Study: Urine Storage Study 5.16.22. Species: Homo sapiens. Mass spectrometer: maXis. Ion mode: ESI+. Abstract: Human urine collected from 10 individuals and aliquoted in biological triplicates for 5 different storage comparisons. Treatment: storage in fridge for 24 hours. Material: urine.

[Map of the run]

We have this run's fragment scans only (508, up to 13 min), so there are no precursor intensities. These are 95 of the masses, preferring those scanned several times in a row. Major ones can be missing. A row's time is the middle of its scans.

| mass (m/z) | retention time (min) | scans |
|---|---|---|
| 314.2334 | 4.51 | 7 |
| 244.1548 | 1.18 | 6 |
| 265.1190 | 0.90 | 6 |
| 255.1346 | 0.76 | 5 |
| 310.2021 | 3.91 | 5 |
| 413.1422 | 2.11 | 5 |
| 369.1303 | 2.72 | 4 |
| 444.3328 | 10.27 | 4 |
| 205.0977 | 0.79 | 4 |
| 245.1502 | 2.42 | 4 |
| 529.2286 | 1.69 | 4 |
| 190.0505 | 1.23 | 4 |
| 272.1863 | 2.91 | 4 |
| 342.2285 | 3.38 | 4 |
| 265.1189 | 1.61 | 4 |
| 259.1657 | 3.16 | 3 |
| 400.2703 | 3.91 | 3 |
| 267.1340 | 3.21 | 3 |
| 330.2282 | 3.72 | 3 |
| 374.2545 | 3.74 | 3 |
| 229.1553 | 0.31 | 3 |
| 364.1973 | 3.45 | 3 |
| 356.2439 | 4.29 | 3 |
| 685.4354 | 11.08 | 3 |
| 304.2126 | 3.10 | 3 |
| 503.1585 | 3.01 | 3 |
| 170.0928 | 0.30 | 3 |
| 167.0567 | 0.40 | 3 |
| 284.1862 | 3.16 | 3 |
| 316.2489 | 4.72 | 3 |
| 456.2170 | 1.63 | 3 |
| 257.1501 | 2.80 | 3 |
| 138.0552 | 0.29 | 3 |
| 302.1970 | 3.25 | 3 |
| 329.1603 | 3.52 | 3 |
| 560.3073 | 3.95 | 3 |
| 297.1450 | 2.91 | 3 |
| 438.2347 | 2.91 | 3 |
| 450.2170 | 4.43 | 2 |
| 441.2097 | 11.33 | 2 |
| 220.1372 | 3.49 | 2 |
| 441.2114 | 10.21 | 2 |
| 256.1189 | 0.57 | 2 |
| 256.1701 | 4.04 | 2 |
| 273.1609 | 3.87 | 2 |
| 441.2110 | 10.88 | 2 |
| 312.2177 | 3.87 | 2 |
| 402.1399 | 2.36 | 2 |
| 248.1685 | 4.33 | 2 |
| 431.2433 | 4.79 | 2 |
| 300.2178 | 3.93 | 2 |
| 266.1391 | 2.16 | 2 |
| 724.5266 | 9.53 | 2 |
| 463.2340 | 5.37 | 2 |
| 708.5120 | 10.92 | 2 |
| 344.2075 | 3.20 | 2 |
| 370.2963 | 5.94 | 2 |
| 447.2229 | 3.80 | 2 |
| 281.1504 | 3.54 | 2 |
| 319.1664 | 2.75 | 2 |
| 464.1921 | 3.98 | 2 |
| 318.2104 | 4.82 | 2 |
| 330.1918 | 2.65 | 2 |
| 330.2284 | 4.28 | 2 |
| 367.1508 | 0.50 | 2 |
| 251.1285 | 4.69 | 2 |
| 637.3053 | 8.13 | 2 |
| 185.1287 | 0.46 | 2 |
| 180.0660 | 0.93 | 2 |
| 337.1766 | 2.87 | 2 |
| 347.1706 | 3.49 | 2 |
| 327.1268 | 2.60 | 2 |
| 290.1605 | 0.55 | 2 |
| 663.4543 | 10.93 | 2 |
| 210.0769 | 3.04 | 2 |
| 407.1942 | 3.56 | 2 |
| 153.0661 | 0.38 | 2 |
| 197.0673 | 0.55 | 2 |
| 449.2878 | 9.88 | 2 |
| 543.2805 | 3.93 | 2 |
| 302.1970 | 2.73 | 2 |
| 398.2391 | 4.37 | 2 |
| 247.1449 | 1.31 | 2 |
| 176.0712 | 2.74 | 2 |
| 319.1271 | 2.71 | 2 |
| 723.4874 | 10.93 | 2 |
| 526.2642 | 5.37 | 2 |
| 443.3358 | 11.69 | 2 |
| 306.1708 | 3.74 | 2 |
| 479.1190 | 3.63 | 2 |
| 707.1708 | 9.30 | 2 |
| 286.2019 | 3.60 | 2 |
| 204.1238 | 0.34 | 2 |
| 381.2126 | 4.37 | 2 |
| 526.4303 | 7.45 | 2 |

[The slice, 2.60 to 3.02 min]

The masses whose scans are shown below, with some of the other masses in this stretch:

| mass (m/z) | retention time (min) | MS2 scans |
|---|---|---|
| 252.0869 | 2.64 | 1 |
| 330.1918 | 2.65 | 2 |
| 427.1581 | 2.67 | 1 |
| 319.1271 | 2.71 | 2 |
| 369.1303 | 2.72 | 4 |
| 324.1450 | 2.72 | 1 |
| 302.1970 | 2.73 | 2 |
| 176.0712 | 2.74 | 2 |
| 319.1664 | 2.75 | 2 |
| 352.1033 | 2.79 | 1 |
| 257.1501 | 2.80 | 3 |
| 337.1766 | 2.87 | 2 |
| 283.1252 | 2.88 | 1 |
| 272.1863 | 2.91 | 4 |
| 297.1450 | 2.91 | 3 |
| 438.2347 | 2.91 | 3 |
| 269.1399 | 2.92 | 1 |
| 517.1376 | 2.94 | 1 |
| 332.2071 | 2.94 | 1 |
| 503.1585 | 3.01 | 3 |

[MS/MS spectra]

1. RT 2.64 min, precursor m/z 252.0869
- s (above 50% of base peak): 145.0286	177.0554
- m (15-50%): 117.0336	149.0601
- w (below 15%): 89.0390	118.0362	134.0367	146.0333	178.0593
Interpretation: Ion formula C12H14NO5+; adduct and structure open.
Annotated peaks:
  89.0390 = C7H5+
  117.0336 = C8H5O+
  145.0286 = C9H5O2+
  149.0601 = C9H9O2+
  177.0554 = C10H9O3+ (C2H5NO2 lost)

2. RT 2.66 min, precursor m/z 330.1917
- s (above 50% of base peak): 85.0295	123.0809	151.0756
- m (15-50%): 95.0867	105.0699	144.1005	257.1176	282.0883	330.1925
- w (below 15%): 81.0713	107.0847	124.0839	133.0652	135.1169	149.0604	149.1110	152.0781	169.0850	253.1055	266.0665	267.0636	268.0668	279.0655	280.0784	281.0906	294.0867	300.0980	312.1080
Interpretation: By mass alone: 135.1169 C10H15+, 123.0809 C8H11O+, 105.0699 C8H9+.

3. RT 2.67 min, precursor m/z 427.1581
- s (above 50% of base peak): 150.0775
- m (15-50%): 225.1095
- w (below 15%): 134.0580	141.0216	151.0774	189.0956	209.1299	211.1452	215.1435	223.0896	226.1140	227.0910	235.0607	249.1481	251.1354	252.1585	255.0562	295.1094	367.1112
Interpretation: Tentatively CC(O)C(NC(=O)N(C)c1ncnc2c1ncn2C1OC(CO)C(O)C1O)C(=O)O (C16H22N6O8, [M+H]+).
Annotated peaks:
  150.0775 = C6H8N5+
  235.0607 = C12H11O5+
  251.1354 = C8H19N4O5+
Structure candidates for C16H22N6O8 [M+H]+, most likely first:
  CC(O)C(NC(=O)N(C)c1ncnc2c1ncn2C1OC(CO)C(O)C1O)C(=O)O, p=53%
  other, p=47%

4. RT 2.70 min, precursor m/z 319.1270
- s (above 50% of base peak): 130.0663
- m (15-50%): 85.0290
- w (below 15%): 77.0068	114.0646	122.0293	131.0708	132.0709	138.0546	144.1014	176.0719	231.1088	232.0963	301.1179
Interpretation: C14H20N2NaO5+; most likely C14H20N2O5 as [M+Na]+. No structure assigned. This ion alone may not settle the call.
Annotated peaks:
  85.0290 = C4H5O2+
  130.0663 = C9H8N+
  138.0546 = C7H8NO2+
  144.1014 = C7H14NO2+
  176.0719 = C10H10NO2+

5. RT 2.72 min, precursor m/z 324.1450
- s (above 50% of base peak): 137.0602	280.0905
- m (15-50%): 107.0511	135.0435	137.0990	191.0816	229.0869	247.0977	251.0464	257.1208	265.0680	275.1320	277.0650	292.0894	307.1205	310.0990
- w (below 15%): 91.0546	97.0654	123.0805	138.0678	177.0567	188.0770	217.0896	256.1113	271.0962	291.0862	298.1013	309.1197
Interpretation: C16H22NO6+; most likely C16H18O6 as [M+NH4]+. No structure assigned. Some main peaks are unassigned, so the spectrum may be mixed.

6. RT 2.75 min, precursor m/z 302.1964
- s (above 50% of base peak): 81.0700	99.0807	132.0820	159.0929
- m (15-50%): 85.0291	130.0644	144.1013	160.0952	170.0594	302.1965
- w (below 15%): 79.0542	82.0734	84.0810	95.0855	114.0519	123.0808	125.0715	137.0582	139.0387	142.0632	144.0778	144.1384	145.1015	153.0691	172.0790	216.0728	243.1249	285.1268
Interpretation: C15H28NO5+; most likely C15H27NO5 as [M+H]+. No structure assigned. A better scan would help confirm this.
Annotated peaks:
  79.0542 = C6H7+
  81.0700 = C6H9+
  84.0810 = C5H10N+
  85.0291 = C4H5O2+
  95.0855 = C7H11+
  99.0807 = C6H11O+
  123.0808 = C8H11O+
  132.0820 = C9H10N+
  139.0387 = C7H7O3+
  144.1013 = C7H14NO2+
  144.1384 = C8H18NO+
  145.1015 = C11H13+
  302.1965 = precursor
Structure candidates for C15H27NO5 [M+H]+, most likely first:
  CC1CCCC(CC(=O)OC(CC(=O)[O-])C[N+](C)(C)C)O1 (in silico), p=10%
  other, p=90%

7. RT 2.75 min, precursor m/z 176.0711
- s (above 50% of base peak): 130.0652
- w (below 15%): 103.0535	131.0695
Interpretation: [M+H]+ of C10H9NO2, probably Indole-3-acetic acid, O=C(O)Cc1c[nH]c2ccccc12.
Annotated peaks:
  103.0535 = C8H7+ (C2H3NO2 lost)
  130.0652 = C9H8N+ indolylmethyl (quinolinium)
Structure candidates for C10H9NO2 [M+H]+, most likely first:
  Indole-3-acetic acid, O=C(O)Cc1c[nH]c2ccccc12, p=71%
  other, p=29%

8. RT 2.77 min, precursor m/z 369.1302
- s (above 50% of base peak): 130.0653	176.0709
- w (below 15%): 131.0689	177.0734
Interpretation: C16H21N2O8+; most likely C16H17NO8 as [M+NH4]+. No structure assigned.
Annotated peaks:
  130.0653 = C9H8N+
  176.0709 = C10H10NO2+
Structure candidates for C16H17NO8 [M+NH4]+, most likely first:
  O=C(O)Cc1cn(C2OC(C(=O)O)C(O)C(O)C2O)c2ccccc12 (in silico), p=13%
  Indolylacetylglucuronide, O=C(Cc1c[nH]c2ccccc12)OC1OC(C(=O)O)C(O)C(O)C1O, p=5%
  other, p=82%

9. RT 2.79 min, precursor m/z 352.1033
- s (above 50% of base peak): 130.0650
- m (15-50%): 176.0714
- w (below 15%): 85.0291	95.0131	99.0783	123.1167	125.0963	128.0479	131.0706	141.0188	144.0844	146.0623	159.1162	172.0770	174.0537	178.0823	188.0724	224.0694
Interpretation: Comes out with scan 8, and the two masses fit one molecule, C16H17NO8, as [M+NH4]+ there and [M+H]+ here. That would make the ion C16H18NO8+.
Annotated peaks:
  85.0291 = C4H5O2+
  95.0131 = C5H3O2+
  130.0650 = C9H8N+
  141.0188 = C6H5O4+
  159.1162 = C12H15+
  172.0770 = C11H10NO+
  176.0714 = C10H10NO2+
Structure candidates for C16H17NO8 [M+H]+, most likely first:
  O=C(O)Cc1cn(C2OC(C(=O)O)C(O)C(O)C2O)c2ccccc12 (in silico), p=19%
  Indolylacetylglucuronide, O=C(Cc1c[nH]c2ccccc12)OC1OC(C(=O)O)C(O)C(O)C1O, p=4%
  other, p=77%

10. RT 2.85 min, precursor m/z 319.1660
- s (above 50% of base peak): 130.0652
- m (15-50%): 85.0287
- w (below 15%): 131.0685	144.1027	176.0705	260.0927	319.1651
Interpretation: Tentatively C[N+](C)(C)CC(CC(=O)[O-])OC(=O)Cc1c[nH]c2ccccc12 (C17H22N2O4, [M+H]+).
Annotated peaks:
  85.0287 = C4H5O2+
  130.0652 = C9H8N+
  144.1027 = C7H14NO2+
  176.0705 = C10H10NO2+
  319.1651 = precursor
Structure candidates for C17H22N2O4 [M+H]+, most likely first:
  C[N+](C)(C)CC(CC(=O)[O-])OC(=O)Cc1c[nH]c2ccccc12, p=64%
  other, p=36%

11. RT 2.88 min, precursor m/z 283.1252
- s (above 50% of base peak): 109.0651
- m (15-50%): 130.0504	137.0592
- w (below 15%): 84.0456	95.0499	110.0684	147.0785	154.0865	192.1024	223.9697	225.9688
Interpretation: By mass alone: 154.0865 C8H12NO2+, 130.0504 C5H8NO3+, 109.0651 C7H9O+.

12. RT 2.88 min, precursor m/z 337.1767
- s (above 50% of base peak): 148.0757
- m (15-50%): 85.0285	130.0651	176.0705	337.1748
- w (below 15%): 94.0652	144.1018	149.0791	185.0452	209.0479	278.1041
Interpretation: Tentative composition C17H25N2O5+.
Annotated peaks:
  85.0285 = C4H5O2+
  130.0651 = C9H8N+
  144.1018 = C7H14NO2+
  148.0757 = C9H10NO+
  176.0705 = C10H10NO2+
  185.0452 = C8H9O5+
  337.1748 = precursor
Structure candidates for C17H24N2O5 [M+H]+, most likely first:
  C[N+](C)(C)CC(CC(=O)[O-])OC(=O)CCC(=O)Nc1ccccc1 (in silico), p=14%
  other, p=86%

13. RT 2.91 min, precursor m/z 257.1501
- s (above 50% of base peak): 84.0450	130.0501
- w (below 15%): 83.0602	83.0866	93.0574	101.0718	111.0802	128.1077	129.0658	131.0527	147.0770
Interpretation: C12H21N2O4+; most likely C12H20N2O4 as [M+H]+. No structure assigned.
Annotated peaks:
  83.0602 = C4H7N2+
  83.0866 = C6H11+
  84.0450 = C4H6NO+
  111.0802 = C7H11O+
  128.1077 = C7H14NO+
  129.0658 = C5H9N2O2+
  130.0501 = C5H8NO3+
  147.0770 = C5H11N2O3+
Structure candidates for C12H20N2O4 [M+H]+, most likely first:
  N(2)-[(2E)-3-methylhex-2-enoyl]-glutamine, CCCC(C)=CC(=O)NC(CCC(N)=O)C(=O)O, p=17%
  5-amino-2-(hept-2-enoylamino)-5-oxopentanoic acid, CCCCC=CC(=O)NC(CCC(N)=O)C(=O)O (in silico), p=6%
  other, p=77%

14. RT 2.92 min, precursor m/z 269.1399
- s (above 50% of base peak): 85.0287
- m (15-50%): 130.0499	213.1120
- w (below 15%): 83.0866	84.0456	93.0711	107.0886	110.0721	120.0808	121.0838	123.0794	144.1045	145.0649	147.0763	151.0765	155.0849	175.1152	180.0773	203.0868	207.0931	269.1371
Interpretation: By mass alone: 120.0808 C8H10N+, 85.0287 C4H5O2+.

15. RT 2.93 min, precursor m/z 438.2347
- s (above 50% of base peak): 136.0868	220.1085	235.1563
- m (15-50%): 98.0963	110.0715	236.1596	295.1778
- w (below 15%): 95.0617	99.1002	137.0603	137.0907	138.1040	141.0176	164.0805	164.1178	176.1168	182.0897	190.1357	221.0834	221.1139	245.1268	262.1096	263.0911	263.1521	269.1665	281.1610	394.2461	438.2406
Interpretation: By mass alone: 137.0603 C8H9O2+, 136.0868 C7H10N3+, 110.0715 C5H8N3+, 98.0963 C6H12N+. Commonly read as 110.0715 (histidine immonium), though other structures fit.

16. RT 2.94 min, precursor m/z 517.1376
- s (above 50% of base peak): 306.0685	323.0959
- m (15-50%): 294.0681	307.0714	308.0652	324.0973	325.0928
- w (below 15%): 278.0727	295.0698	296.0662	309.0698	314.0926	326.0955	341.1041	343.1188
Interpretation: Tentative composition C25H26ClN2O8+.
Annotated peaks:
  278.0727 = C18H13ClN+
  294.0681 = C18H13ClNO+
  306.0685 = C19H13ClNO+
  323.0959 = C19H16ClN2O+
  325.0928 = C15H17O8+
  343.1188 = C19H19O6+

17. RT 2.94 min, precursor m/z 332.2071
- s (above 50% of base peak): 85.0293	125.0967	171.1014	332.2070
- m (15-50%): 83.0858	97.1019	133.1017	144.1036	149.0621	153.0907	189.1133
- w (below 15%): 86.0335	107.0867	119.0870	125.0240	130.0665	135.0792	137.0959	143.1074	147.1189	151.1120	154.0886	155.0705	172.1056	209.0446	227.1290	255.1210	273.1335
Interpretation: [M+H]+ of CAR 9:1;O2, C16H29NO6 (rule-based lipid annotation). The places of the oxygens and of any double bond are not determined.
Annotated peaks:
  83.0858 = C6H11+
  85.0293 = C4H5O2+
  97.1019 = C7H13+
  107.0867 = C8H11+
  125.0240 = C6H5O3+
  125.0967 = C8H13O+
  133.1017 = C10H13+
  137.0959 = C9H13O+
  143.1074 = C8H15O2+
  151.1120 = C10H15O+
  153.0907 = C9H13O2+
  155.0705 = C8H11O3+
  171.1014 = C9H15O3+
  189.1133 = C9H17O4+
  227.1290 = C12H19O4+
  273.1335 = C13H21O6+ (C3H9N lost)
  332.2070 = precursor

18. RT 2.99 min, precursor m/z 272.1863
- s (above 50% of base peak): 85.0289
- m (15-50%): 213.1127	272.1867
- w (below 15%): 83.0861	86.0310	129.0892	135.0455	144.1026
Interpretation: Lipid: CAR 7:1 (C14H25NO4, [M+H]+).
Annotated peaks:
  83.0861 = C6H11+
  85.0289 = C4H5O2+
  144.1026 = C7H14NO2+
  213.1127 = C11H17O4+ (C3H9N lost)
  272.1867 = precursor

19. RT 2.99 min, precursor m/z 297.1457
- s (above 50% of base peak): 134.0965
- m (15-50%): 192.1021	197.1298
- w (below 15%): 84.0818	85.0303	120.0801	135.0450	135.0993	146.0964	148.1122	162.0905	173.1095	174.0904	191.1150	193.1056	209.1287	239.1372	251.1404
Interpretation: Tentative composition C14H21N2O5+.
Annotated peaks:
  84.0818 = C5H10N+
  120.0801 = C8H10N+
  134.0965 = C9H12N+
  135.0450 = C8H7O2+
  146.0964 = C10H12N+
  148.1122 = C10H14N+
  192.1021 = C11H14NO2+
  197.1298 = C10H17N2O2+
  209.1287 = C11H17N2O2+ (C3H4O3 lost)

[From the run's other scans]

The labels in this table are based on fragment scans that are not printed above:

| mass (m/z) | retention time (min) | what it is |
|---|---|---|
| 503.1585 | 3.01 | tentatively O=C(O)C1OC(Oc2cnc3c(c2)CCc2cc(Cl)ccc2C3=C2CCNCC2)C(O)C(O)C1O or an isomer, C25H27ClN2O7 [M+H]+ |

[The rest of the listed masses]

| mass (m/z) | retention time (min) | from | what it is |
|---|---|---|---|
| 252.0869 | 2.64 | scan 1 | C12H14NO5+ |
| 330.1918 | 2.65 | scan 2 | unknown |
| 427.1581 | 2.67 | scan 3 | tentatively CC(O)C(NC(=O)N(C)c1ncnc2c1ncn2C1OC(CO)C(O)C1O)C(=O)O, C16H22N6O8 [M+H]+ |
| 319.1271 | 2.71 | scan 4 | probably C14H20N2O5 [M+Na]+ |
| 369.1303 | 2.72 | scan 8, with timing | probably [M+NH4]+ of the molecule that gives 352.1033 (C16H17NO8) |
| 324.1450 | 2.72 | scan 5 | probably C16H18O6 [M+NH4]+ (the spectrum may be mixed) |
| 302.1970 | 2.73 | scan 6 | probably C15H27NO5 [M+H]+ |
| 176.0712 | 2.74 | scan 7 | likely Indole-3-acetic acid, C10H9NO2 [M+H]+ |
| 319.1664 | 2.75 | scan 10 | tentatively C[N+](C)(C)CC(CC(=O)[O-])OC(=O)Cc1c[nH]c2ccccc12, C17H22N2O4 [M+H]+ |
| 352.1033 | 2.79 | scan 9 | probably C16H17NO8 [M+H]+ |
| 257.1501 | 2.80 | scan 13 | probably C12H20N2O4 [M+H]+ |
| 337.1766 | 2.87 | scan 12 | tentatively C17H25N2O5+ |
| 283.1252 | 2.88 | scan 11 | unknown |
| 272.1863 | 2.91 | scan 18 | CAR 7:1, C14H25NO4 [M+H]+ |
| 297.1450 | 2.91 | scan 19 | tentatively C14H21N2O5+ |
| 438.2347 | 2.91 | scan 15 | unknown |
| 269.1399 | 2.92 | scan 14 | unknown |
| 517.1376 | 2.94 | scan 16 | tentatively C25H26ClN2O8+ |
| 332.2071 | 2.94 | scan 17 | CAR 9:1;O2, C16H29NO6 [M+H]+ |

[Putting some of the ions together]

- At 2.79 min, 2 masses probably come from one molecule, C16H17NO8: 352.1033 [M+H]+ and 369.1303 [M+NH4]+.